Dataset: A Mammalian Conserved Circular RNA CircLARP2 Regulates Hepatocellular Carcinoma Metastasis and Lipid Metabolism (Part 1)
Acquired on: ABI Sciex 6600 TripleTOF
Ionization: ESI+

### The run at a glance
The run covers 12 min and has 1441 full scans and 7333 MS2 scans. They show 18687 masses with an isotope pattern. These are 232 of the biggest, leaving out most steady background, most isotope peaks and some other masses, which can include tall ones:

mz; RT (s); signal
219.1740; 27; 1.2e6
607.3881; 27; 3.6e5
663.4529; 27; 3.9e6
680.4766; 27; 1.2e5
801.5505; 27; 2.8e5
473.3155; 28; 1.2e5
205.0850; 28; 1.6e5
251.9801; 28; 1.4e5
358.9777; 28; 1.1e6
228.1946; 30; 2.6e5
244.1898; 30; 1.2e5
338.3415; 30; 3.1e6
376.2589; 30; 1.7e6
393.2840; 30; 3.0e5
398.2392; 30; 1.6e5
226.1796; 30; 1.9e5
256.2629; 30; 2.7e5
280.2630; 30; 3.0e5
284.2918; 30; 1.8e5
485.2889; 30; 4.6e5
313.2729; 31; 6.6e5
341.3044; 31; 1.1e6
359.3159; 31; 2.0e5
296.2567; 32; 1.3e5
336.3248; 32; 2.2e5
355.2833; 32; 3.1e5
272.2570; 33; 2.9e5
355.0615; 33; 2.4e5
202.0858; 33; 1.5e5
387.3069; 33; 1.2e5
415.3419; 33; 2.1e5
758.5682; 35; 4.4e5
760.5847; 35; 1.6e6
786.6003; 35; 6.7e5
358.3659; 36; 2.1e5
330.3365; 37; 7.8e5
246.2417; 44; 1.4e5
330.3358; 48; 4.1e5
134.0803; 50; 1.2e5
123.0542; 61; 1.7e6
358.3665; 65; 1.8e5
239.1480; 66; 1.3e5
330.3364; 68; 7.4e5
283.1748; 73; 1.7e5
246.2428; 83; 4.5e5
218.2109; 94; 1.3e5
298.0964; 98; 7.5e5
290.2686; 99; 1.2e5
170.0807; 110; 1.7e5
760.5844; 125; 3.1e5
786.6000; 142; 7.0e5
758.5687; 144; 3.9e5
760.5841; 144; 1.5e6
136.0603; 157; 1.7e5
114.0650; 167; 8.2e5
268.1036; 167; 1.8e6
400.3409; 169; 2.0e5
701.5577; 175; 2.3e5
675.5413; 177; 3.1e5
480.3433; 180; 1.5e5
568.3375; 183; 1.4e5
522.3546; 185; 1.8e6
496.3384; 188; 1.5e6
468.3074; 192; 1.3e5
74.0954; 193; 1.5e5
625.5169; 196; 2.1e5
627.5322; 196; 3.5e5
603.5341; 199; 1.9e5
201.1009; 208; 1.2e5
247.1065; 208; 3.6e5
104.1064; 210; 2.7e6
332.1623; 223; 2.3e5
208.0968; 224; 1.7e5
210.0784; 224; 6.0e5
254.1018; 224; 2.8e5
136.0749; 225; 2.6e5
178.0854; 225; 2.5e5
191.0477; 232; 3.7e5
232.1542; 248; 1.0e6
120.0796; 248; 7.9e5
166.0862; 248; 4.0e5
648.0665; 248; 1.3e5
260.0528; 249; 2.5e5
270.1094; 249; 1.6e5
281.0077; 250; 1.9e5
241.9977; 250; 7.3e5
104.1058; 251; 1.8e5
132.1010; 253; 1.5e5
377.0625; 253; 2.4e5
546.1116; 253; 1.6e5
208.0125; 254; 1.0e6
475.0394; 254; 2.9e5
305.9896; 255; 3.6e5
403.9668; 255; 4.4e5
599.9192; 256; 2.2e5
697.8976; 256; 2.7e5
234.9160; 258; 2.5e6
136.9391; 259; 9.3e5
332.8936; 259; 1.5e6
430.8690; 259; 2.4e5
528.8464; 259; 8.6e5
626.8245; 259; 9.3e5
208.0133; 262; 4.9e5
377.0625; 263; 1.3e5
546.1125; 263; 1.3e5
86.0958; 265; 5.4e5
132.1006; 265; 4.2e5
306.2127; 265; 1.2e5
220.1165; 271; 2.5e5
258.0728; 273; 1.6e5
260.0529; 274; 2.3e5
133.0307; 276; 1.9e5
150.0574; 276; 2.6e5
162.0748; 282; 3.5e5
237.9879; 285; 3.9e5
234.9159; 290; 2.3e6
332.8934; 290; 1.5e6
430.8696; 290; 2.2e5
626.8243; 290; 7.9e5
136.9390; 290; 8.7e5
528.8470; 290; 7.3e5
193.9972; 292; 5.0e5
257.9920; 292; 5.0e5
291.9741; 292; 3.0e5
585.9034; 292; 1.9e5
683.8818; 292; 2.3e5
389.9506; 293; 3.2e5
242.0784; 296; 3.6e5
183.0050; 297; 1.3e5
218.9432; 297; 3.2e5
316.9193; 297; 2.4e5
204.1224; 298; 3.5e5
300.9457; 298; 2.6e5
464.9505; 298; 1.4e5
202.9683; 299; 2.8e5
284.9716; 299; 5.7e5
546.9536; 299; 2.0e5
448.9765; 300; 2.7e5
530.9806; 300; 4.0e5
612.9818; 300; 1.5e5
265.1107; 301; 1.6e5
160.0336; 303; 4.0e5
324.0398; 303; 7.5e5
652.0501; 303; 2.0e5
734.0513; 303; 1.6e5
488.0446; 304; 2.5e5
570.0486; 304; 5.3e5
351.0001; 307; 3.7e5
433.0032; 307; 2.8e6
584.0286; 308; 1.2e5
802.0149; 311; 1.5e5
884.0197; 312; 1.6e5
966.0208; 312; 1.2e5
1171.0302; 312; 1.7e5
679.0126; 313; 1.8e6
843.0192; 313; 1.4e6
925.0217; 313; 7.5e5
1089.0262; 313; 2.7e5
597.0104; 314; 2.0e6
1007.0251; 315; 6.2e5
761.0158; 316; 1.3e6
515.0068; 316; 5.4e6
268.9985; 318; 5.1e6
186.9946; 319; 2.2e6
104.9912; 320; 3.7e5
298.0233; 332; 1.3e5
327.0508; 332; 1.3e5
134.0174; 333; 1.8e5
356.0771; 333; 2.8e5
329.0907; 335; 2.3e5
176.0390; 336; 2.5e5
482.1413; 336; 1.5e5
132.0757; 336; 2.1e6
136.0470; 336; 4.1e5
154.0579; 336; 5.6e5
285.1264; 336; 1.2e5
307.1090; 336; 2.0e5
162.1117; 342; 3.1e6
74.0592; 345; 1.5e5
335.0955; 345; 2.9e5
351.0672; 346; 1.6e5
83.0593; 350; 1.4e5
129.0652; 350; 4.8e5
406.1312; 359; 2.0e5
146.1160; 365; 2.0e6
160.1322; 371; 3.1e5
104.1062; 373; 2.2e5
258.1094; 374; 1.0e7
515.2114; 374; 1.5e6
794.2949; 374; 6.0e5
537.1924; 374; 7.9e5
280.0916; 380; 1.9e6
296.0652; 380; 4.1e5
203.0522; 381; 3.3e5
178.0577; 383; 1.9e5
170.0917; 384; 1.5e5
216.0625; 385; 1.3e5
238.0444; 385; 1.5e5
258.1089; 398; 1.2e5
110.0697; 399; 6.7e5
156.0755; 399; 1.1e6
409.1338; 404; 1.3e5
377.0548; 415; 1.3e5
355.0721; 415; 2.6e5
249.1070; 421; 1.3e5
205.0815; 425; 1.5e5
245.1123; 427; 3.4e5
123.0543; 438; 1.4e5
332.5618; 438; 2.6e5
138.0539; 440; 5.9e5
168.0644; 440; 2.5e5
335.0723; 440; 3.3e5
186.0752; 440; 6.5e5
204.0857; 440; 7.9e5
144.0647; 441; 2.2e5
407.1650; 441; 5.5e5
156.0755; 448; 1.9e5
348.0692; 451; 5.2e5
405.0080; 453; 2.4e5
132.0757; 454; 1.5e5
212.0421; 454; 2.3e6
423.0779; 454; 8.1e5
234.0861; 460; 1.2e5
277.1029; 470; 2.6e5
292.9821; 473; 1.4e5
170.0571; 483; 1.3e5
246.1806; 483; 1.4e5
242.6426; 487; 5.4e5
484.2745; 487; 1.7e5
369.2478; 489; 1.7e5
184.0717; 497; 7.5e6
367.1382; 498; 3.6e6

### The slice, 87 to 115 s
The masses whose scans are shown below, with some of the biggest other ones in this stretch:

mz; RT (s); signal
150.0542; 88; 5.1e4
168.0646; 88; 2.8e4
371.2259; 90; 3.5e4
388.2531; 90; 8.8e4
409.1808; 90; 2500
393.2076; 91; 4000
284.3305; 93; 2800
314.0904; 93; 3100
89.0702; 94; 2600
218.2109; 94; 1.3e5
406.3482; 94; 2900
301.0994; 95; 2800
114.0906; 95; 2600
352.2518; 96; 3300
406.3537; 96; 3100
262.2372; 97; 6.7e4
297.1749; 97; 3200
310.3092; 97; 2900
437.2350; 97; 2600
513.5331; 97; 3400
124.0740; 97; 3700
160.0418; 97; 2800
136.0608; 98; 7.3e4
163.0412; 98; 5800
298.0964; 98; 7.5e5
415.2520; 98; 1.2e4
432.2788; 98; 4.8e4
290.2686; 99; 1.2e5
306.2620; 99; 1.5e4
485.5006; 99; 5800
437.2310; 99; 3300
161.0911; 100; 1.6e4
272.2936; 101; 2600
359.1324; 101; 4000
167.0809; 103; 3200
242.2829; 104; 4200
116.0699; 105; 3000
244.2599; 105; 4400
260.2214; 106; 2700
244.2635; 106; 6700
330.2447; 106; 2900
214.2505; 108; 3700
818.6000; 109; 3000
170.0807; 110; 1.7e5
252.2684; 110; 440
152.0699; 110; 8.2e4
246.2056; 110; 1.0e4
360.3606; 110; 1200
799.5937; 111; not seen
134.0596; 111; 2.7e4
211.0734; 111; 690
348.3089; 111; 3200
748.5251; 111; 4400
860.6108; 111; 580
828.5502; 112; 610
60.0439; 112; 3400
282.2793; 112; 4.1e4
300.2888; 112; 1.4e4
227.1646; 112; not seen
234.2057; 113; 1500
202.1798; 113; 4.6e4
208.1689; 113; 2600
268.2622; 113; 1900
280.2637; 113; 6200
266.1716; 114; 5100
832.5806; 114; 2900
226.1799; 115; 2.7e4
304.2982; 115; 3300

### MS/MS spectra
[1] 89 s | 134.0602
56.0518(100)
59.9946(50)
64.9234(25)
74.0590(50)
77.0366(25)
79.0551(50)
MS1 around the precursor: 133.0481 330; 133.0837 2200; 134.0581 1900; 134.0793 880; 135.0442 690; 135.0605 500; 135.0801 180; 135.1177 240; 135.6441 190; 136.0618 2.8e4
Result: Composition C8H8NO+; not identified further. A better scan would help confirm this. Some main peaks are unassigned, so the spectrum may be mixed.

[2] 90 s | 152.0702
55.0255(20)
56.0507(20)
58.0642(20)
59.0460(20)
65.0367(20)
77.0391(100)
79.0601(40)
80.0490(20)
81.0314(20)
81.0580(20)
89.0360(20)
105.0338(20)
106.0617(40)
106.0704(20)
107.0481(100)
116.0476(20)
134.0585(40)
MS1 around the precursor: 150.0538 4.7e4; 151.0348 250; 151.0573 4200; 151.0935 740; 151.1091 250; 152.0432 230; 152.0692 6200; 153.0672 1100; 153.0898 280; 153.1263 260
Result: C8H10NO2+; most likely C8H9NO2 as [M+H]+. No structure assigned.
Possible structures for C8H9NO2 [M+H]+ (probability):
- 4-Hydroxyphenylacetamide, NC(=O)Cc1ccc(O)cc1 (0.22)
- other (0.78)
Assigned peaks:
- m/z 134.0585 C8H8NO+ loss of H2O
- m/z 107.0481 C7H7O+ loss of CH3NO
- m/z 105.0338 C7H5O+ loss of CH5NO
- m/z 80.0490 C5H6N+ loss of C3H4O2
- m/z 77.0391 C6H5+ loss of C2H5NO2
- m/z 56.0507 C3H6N+ loss of C5H4O2

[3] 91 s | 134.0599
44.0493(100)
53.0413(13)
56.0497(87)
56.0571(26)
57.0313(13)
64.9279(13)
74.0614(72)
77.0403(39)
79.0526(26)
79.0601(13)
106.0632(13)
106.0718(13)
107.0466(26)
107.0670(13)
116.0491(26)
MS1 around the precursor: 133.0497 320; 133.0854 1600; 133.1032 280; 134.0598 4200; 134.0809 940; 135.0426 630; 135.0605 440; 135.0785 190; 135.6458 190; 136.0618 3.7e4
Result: Comes out with scan 2, whose fragments include this mass, so it may be a piece broken off in the ion source. From this scan alone: Tentative composition C8H8NO+. Possibly formed in the source.

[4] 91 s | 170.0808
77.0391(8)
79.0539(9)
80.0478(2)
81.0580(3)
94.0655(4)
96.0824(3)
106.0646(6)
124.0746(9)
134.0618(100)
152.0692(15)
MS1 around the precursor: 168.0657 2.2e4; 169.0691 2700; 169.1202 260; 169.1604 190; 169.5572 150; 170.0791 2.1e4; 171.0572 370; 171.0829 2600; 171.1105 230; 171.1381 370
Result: Neutral formula C8H11NO3 ([M+H]+); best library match pyridoxine, SMILES Cc1ncc(CO)c(CO)c1O. Belongs to Organoheterocyclic compounds > Pyridines and derivatives.
Assigned peaks:
- m/z 152.0692 C8H10NO2+ loss of H2O
- m/z 124.0746 C7H10NO+ loss of CH2O2
- m/z 106.0646 C7H8N+ loss of CH2O2 + H2O
- m/z 94.0655 C6H8N+ loss of C2H4O3
- m/z 79.0539 C6H7+ loss of C2H5NO3
- m/z 77.0391 C6H5+ loss of C2H7NO3

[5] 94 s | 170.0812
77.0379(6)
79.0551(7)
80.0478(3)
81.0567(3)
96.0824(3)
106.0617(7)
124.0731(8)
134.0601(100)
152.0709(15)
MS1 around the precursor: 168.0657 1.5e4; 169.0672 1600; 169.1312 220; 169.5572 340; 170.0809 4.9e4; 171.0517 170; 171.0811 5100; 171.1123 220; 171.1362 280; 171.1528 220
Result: C8H11NO3, seen as [M+H]+. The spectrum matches pyridoxine, Cc1ncc(CO)c(CO)c1O (MSI level 2). Compound class: Pyridines and derivatives.
Assigned peaks:
- m/z 152.0709 C8H10NO2+ loss of H2O
- m/z 134.0601 C8H8NO+ loss of 2 H2O
- m/z 79.0551 C6H7+ loss of C2H5NO3
- m/z 77.0379 C6H5+ loss of C2H7NO3

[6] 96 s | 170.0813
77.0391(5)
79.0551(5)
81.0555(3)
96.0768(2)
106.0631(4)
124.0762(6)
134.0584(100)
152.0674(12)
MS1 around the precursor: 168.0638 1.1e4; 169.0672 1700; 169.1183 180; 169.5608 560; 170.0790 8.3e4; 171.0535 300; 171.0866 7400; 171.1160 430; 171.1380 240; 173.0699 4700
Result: Level 2: pyridoxine | C8H11NO3 | [M+H]+ | Cc1ncc(CO)c(CO)c1O. (Organoheterocyclic compounds / Pyridines and derivatives).
Assigned peaks:
- m/z 134.0584 C8H8NO+ loss of 2 H2O
- m/z 124.0762 C7H10NO+ loss of CH2O2
- m/z 79.0551 C6H7+ loss of C2H5NO3
- m/z 77.0391 C6H5+ loss of C2H7NO3

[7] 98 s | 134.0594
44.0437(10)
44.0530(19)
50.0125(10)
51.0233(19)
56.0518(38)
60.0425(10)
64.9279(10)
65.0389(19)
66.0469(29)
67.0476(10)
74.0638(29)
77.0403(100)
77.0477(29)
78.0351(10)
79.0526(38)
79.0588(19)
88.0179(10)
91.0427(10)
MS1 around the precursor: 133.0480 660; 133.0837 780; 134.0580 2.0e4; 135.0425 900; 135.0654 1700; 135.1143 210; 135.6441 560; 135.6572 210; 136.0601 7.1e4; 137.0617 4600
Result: Appears at about the same time as scan 5, which has this ion among its fragments, so it may be a piece broken off in the ion source. Without that clue: Tentative composition C8H8NO+. Possibly formed in the source. Some main peaks are unassigned, so the spectrum may be mixed.

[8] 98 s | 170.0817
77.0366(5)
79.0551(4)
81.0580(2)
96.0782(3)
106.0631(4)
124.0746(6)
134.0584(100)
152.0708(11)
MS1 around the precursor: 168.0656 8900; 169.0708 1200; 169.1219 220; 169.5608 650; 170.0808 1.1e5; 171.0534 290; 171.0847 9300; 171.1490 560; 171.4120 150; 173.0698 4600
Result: Composition C8H12NO3+; not identified further. This ion alone may not settle the call.

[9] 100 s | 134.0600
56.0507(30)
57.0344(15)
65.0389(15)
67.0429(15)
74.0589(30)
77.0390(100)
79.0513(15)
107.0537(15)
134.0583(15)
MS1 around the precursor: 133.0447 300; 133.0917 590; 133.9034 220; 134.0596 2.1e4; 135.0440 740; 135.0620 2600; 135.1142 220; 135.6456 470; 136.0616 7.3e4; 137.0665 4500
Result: Elutes with scan 5, which has this ion among its fragments, so it may be a piece broken off in the ion source. From this scan alone: Composition C8H8NO+; not identified further. A better scan would help confirm this.
Assigned peaks:
- m/z 134.0583 C8H8NO+ (precursor)
- m/z 77.0390 C6H5+ loss of C2H3NO
- m/z 65.0389 C5H5+ loss of C3H3NO
- m/z 57.0344 C3H5O+ loss of C5H3N

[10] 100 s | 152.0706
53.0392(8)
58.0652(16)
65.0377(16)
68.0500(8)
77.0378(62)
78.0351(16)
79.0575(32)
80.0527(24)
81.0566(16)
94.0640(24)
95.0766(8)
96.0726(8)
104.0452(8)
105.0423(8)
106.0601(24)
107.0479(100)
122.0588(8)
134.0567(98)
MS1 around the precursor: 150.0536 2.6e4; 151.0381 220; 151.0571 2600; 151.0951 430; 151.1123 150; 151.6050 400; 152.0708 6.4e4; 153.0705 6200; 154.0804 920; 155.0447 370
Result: Comes out with scan 4, and the two masses fit one molecule, C8H11NO3, as [M+H]+ there and [M+H-H2O]+ here. That would make the ion C8H10NO2+.
Assigned peaks:
- m/z 122.0588 C7H8NO+ loss of CH2O
- m/z 107.0479 C7H7O+ loss of CH3NO
- m/z 94.0640 C6H8N+ loss of C2H2O2
- m/z 78.0351 C5H4N+ loss of C3H6O2
- m/z 77.0378 C6H5+ loss of C2H5NO2
- m/z 68.0500 C4H6N+ loss of C4H4O2
- m/z 65.0377 C5H5+ loss of C3H5NO2
- m/z 53.0392 C4H5+ loss of C4H5NO2

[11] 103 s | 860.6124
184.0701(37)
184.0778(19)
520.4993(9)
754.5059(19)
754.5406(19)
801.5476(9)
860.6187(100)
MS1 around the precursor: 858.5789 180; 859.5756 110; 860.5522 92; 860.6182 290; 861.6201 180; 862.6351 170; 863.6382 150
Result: Tentative composition C50H87NO8P+.

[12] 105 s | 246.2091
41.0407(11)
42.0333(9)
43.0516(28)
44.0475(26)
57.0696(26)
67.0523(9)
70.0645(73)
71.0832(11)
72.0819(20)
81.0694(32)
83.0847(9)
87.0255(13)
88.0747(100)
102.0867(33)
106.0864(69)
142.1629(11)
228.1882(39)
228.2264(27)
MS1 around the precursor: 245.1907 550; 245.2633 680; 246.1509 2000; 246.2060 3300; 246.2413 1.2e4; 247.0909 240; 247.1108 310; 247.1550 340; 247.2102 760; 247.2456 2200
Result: Low-mass fragments fit 72.0819 C4H10N+, 42.0333 C2H4N+.

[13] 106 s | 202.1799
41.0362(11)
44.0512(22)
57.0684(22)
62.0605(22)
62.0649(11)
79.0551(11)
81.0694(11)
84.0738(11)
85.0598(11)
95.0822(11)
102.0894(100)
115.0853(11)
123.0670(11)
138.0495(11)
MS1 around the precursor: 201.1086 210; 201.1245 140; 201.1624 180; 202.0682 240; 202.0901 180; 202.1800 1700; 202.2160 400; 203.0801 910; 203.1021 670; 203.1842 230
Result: Likely 4-Hydroxy-1-(2-hydroxyethyl)-2,2,6,6-tetramethylpiperidine, CC1(C)CC(O)CC(C)(C)N1CCO (C11H23NO2, [M+H]+). Some main peaks are unassigned, so the spectrum may be mixed.

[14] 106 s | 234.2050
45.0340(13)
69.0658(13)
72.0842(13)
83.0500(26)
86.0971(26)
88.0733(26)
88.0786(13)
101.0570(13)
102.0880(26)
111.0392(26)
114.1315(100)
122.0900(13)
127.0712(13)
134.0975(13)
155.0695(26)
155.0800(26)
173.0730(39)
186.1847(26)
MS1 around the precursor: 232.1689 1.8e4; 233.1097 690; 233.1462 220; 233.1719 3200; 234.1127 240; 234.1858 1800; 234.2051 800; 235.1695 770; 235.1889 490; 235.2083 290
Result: Low-mass fragments fit 86.0971 C5H12N+, 45.0340 C2H5O+. Possible markers: 86.0971 (leucine or isoleucine immonium). The spectrum may be mixed.

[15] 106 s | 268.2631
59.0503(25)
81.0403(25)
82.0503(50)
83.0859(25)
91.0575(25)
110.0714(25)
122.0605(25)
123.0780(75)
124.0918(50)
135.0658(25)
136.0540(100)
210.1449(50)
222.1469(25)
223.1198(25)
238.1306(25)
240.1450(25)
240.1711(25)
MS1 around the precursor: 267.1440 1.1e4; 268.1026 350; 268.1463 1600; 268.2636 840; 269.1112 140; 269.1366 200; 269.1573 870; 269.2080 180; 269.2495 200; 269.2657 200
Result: Low-mass fragments fit 83.0859 C6H11+, 59.0503 C3H7O+. The spectrum may be mixed.

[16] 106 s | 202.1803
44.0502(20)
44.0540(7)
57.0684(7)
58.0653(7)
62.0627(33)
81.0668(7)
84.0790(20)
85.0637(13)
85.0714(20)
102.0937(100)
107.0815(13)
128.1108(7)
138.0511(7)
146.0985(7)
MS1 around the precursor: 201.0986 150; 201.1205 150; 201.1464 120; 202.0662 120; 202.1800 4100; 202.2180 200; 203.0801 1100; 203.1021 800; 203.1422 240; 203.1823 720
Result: Tentative composition C11H24NO2+. A better scan would help confirm this. Some main peaks are unassigned, so the spectrum may be mixed.

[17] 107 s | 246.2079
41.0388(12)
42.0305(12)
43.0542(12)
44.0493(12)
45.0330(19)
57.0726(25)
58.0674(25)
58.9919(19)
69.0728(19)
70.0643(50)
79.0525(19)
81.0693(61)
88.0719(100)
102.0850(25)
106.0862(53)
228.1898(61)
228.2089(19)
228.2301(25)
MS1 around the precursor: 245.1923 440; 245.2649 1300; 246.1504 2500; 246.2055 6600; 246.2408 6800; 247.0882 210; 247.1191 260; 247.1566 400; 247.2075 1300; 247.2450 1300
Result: Low-mass fragments fit 106.0862 C4H12NO2+, 45.0330 C2H5O+, 44.0493 C2H6N+, 43.0542 C3H7+, 41.0388 C3H5+. The spectrum may be mixed.

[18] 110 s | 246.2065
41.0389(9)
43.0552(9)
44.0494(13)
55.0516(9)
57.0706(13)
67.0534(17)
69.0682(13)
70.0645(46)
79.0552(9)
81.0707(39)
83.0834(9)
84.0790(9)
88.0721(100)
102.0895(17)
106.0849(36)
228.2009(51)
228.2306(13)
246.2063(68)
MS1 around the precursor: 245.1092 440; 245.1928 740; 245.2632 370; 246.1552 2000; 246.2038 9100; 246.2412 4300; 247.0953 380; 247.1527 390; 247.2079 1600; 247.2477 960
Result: Tentative composition C13H28NO3+.

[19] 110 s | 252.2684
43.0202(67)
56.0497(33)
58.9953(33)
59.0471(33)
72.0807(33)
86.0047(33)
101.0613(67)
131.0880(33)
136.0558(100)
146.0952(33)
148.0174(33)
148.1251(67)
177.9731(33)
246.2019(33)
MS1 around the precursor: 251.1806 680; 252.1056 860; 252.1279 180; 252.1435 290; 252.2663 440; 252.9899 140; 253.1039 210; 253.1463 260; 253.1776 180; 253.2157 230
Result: Tentative composition C17H34N+. Possibly formed in the source. Some main peaks are unassigned, so the spectrum may be mixed. The spectrum may be mixed.

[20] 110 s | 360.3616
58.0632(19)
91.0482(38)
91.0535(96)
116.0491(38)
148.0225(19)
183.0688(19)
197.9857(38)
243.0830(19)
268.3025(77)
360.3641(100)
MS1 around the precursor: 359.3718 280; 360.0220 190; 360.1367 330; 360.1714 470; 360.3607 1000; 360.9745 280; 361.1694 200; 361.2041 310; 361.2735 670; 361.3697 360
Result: Composition C25H46N+; not identified further. A better scan would help confirm this. The spectrum may be mixed.

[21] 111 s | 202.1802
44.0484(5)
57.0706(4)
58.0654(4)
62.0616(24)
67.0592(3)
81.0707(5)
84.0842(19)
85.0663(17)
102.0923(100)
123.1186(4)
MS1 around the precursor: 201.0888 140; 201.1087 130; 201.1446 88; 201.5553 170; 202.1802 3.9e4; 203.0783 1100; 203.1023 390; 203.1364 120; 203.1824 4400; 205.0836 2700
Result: Putatively 4-Hydroxy-1-(2-hydroxyethyl)-2,2,6,6-tetramethylpiperidine (C11H23NO2, [M+H]+): C1C(O)CC(C)(C)N(CCO)C1(C)C.
Assigned peaks:
- m/z 102.0923 C5H12NO+
- m/z 81.0707 C6H9+
- m/z 58.0654 C3H8N+
- m/z 57.0706 C4H9+
- m/z 44.0484 C2H6N+

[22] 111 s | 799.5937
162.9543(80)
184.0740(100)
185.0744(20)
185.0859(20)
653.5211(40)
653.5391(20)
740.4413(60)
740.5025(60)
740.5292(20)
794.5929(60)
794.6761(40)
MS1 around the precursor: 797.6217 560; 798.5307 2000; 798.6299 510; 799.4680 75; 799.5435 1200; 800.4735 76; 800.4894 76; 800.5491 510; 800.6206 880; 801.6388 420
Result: C44H84N2O8P+; most likely C44H80NO8P as [M+NH4]+. No structure assigned. Likely class: Glycerophospholipids.
Assigned peaks:
- m/z 653.5391 C38H74N2O4P+
- m/z 162.9543 C2N2O5P+

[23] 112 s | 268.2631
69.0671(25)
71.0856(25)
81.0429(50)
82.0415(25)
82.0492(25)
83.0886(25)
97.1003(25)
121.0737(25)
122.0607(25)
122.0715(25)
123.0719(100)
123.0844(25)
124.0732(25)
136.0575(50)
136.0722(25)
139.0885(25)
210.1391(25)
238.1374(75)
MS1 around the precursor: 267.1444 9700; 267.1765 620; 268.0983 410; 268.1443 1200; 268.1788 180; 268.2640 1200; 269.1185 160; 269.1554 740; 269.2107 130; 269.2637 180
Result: Tentative composition C17H34NO+. This ion alone may not settle the call. Some main peaks are unassigned, so the spectrum may be mixed. The spectrum may be mixed.

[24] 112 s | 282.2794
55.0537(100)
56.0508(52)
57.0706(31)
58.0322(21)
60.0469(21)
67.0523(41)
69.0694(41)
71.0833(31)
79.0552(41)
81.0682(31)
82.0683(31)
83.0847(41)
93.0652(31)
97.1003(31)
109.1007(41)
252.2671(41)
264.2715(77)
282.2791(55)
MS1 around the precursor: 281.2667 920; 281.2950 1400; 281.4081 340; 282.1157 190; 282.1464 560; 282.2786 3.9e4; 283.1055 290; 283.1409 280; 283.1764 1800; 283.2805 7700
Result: Composition C18H36NO+; not identified further.

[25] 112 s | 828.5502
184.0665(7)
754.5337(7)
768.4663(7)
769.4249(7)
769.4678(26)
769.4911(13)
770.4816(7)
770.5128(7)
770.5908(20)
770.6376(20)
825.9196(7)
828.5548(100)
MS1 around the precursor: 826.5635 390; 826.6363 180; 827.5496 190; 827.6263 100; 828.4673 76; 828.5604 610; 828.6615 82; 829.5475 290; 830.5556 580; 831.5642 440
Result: Tentative composition C46H80NNaO8P+.

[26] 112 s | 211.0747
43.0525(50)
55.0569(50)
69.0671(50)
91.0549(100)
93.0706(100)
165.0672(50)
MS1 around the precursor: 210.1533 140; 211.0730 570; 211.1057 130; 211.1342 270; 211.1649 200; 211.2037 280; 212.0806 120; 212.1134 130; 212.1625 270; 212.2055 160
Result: Tentative composition C14H11O2+. The spectrum may be mixed.

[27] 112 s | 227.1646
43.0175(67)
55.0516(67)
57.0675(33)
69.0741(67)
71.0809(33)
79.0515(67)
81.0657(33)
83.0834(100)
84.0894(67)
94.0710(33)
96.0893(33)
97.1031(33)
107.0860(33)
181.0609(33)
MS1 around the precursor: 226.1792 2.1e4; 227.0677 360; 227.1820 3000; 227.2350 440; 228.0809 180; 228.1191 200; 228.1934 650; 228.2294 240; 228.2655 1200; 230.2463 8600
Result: Tentative composition C13H23O3+. Some main peaks are unassigned, so the spectrum may be mixed.

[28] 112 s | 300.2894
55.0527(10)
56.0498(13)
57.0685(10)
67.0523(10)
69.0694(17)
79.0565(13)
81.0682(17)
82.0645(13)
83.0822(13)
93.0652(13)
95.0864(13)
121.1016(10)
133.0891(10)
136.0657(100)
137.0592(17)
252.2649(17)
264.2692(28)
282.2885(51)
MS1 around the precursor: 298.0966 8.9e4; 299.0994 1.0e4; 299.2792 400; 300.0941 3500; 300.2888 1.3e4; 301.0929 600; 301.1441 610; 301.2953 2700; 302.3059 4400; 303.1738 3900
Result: Composition C18H38NO2+; not identified further. Some main peaks are unassigned, so the spectrum may be mixed.

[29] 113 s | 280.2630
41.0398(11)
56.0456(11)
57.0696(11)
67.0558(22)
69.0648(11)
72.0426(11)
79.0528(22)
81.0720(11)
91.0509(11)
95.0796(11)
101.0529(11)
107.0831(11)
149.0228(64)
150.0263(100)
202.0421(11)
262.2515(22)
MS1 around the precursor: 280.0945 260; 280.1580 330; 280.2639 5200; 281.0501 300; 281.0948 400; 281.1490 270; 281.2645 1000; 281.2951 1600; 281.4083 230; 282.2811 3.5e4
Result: Losses from the precursor: H2O to 262.2515. Low-mass fragments fit 57.0696 C4H9+, 41.0398 C3H5+.

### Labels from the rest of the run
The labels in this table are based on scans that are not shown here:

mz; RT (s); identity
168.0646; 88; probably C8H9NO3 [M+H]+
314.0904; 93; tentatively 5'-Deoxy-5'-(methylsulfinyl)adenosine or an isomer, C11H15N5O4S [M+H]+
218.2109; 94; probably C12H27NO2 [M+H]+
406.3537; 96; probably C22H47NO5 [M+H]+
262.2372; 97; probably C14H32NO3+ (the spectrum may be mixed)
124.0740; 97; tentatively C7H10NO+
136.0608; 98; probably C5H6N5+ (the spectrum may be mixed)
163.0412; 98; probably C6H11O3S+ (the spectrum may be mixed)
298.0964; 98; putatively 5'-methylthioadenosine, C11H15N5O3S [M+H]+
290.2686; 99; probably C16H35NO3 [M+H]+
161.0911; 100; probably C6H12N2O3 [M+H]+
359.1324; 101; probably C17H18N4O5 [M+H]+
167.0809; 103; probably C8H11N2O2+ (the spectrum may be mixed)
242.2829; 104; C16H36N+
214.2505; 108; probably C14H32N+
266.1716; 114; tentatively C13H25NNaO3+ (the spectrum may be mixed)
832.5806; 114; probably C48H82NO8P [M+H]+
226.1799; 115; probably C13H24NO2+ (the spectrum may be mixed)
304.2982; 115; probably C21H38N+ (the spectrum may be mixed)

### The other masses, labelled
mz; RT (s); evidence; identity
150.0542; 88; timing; probably [M+H-H2O]+ of the molecule that gives 168.0646 (C8H9NO3)
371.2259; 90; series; probably an ethoxylated polymer, one of a series 44.026 Da apart in neutral mass
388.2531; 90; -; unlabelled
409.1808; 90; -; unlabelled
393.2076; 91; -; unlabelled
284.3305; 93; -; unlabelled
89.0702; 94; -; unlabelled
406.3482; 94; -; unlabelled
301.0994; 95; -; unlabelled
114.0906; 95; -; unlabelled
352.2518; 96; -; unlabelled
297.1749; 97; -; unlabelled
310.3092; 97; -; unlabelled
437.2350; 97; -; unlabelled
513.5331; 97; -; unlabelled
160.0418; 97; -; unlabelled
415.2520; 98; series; probably an ethoxylated polymer, one of a series 44.026 Da apart in neutral mass
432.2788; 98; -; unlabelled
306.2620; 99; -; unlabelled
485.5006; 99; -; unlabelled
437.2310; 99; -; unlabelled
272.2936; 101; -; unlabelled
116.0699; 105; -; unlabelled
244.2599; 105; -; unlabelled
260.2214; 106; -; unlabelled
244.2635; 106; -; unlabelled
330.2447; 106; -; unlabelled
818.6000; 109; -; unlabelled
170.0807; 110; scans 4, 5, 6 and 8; putatively pyridoxine, C8H11NO3 [M+H]+
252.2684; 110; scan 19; tentatively C17H34N+ (the spectrum may be mixed)
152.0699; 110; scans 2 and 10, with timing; probably [M+H-H2O]+ of the molecule that gives 170.0807 (putatively pyridoxine)
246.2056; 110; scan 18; tentatively C13H28NO3+
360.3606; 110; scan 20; probably C25H46N+ (the spectrum may be mixed)
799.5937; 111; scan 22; probably C44H80NO8P [M+NH4]+ (not in the survey scan, so doubtful)
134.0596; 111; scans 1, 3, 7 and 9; probably C8H8NO+ (the spectrum may be mixed)
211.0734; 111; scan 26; tentatively C14H11O2+ (the spectrum may be mixed)
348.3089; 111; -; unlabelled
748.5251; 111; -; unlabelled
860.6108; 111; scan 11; tentatively C50H87NO8P+
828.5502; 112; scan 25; tentatively C46H80NNaO8P+
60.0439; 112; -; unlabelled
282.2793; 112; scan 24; probably C18H36NO+
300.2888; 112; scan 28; probably C18H38NO2+ (the spectrum may be mixed)
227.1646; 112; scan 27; tentatively C13H23O3+ (the spectrum may be mixed) (not in the survey scan, so doubtful)
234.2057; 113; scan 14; unlabelled
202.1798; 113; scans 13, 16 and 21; likely 4-Hydroxy-1-(2-hydroxyethyl)-2,2,6,6-tetramethylpiperidine, C11H23NO2 [M+H]+ (the spectrum may be mixed), usually a lab contaminant
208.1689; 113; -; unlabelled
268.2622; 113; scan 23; tentatively C17H34NO+ (the spectrum may be mixed)
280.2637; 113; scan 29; unlabelled

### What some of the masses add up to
- At 88 s, 2 masses probably come from one molecule, C8H9NO3: 168.0646 [M+H]+ and 150.0542 [M+H-H2O]+.
- At 110 s, 2 masses probably come from one molecule, putatively pyridoxine (C8H11NO3): 170.0807 [M+H]+ and 152.0699 [M+H-H2O]+.